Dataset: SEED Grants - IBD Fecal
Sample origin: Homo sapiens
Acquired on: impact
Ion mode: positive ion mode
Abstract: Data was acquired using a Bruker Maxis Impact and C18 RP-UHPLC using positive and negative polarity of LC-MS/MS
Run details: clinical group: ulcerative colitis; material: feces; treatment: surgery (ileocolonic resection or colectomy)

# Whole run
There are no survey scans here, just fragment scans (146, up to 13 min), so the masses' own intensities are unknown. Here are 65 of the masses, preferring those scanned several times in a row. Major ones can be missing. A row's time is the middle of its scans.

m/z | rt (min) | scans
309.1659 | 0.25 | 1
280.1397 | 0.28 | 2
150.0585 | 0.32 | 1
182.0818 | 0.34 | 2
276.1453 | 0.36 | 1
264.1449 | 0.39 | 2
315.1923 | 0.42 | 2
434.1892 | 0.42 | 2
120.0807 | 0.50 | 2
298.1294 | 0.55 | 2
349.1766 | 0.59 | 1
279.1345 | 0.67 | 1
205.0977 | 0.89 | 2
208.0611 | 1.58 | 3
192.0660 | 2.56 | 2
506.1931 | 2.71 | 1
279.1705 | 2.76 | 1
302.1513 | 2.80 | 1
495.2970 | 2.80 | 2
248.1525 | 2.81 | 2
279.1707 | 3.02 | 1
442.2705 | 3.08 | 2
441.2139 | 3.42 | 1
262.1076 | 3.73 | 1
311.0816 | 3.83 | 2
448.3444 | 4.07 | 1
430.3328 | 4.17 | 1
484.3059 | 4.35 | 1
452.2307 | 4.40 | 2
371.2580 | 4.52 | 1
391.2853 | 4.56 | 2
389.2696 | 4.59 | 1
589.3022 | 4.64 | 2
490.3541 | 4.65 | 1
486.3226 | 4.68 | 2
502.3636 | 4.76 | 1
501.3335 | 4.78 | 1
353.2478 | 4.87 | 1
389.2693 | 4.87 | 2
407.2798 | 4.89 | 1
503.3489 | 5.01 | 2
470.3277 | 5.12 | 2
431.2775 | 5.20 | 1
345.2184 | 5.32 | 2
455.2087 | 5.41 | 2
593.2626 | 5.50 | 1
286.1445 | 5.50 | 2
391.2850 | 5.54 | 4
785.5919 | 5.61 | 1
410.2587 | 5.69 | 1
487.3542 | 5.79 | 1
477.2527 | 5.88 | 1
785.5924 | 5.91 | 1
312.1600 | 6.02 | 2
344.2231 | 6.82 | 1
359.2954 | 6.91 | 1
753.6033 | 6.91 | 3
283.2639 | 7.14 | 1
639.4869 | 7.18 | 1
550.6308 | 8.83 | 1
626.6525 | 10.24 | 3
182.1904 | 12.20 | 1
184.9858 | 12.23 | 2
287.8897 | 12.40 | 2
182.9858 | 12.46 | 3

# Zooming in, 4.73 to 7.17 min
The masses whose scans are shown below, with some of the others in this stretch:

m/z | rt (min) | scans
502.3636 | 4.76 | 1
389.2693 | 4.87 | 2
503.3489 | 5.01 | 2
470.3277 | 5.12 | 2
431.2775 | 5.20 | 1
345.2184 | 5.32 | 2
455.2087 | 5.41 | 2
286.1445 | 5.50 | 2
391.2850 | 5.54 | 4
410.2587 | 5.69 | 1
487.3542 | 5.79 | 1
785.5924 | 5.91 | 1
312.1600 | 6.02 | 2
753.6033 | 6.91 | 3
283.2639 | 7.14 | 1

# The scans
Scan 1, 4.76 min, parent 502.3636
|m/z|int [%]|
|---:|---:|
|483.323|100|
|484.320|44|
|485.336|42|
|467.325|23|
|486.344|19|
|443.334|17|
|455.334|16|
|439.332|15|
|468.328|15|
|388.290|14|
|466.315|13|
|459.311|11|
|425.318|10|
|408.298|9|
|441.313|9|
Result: Precursor loses NH3 to 485.336, H2O + NH3 to 467.325. No confident formula. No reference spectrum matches.

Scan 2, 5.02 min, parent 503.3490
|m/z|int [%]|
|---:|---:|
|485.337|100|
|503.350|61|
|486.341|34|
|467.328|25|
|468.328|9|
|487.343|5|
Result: Precursor loses H2O to 485.337, 2 H2O to 467.328. No confident formula. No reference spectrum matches.

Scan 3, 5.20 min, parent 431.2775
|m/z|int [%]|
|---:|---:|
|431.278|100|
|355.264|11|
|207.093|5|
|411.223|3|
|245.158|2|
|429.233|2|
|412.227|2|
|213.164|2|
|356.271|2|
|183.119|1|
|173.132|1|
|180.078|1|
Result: The ion is C24H40NaO5+. This scan alone may not settle the call.

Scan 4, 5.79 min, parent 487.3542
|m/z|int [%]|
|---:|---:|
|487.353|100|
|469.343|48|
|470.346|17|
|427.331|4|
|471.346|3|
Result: Ion C29H47N2O4+, likely [M+H]+ of C29H46N2O4; structure open.
Annotated peaks:
  487.353: C29H47N2O4+ (precursor)
  469.343: C29H45N2O3+ (loss of H2O)

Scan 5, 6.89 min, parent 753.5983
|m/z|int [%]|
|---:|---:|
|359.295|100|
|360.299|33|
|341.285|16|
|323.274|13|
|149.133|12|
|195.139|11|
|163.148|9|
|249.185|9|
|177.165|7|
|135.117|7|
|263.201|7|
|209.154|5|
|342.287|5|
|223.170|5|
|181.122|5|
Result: By mass alone: 163.148 C12H19+, 149.133 C11H17+, 135.117 C10H15+. No confident formula. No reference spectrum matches.

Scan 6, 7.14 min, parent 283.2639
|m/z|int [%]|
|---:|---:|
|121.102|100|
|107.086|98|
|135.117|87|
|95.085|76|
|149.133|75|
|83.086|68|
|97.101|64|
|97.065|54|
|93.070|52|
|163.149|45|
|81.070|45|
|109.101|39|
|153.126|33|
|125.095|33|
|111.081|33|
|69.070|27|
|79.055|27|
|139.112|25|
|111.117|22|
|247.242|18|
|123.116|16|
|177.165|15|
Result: Ion C18H35O2+, likely [M+H]+ of C18H34O2; structure open. Likely class: Fatty Acyls.
Annotated peaks:
  247.242: C18H31+ (loss of 2 H2O)
  149.133: C11H17+
  139.112: C9H15O+
  135.117: C10H15+
  125.095: C8H13O+
  123.116: C9H15+
  121.102: C9H13+
  111.117: C8H15+
  111.081: C7H11O+
  109.101: C8H13+
  107.086: C8H11+
  97.101: C7H13+
  97.065: C6H9O+
  95.085: C7H11+
  93.070: C7H9+
  83.086: C6H11+
  81.070: C6H9+
  79.055: C6H7+
  69.070: C5H9+

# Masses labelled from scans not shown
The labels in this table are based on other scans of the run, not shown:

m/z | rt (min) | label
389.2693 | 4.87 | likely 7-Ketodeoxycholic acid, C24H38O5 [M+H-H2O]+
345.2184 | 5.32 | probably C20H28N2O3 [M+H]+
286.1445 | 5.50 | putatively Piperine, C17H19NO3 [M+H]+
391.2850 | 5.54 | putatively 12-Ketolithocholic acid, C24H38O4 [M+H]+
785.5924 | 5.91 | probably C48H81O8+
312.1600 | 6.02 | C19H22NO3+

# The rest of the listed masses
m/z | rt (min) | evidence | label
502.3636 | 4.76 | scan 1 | unknown
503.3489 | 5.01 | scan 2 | unknown
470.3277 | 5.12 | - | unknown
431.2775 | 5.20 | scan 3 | probably C24H40NaO5+
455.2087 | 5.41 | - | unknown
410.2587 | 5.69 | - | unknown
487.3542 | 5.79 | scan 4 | probably C29H46N2O4 [M+H]+
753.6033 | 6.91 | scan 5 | unknown
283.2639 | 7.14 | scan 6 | probably C18H34O2 [M+H]+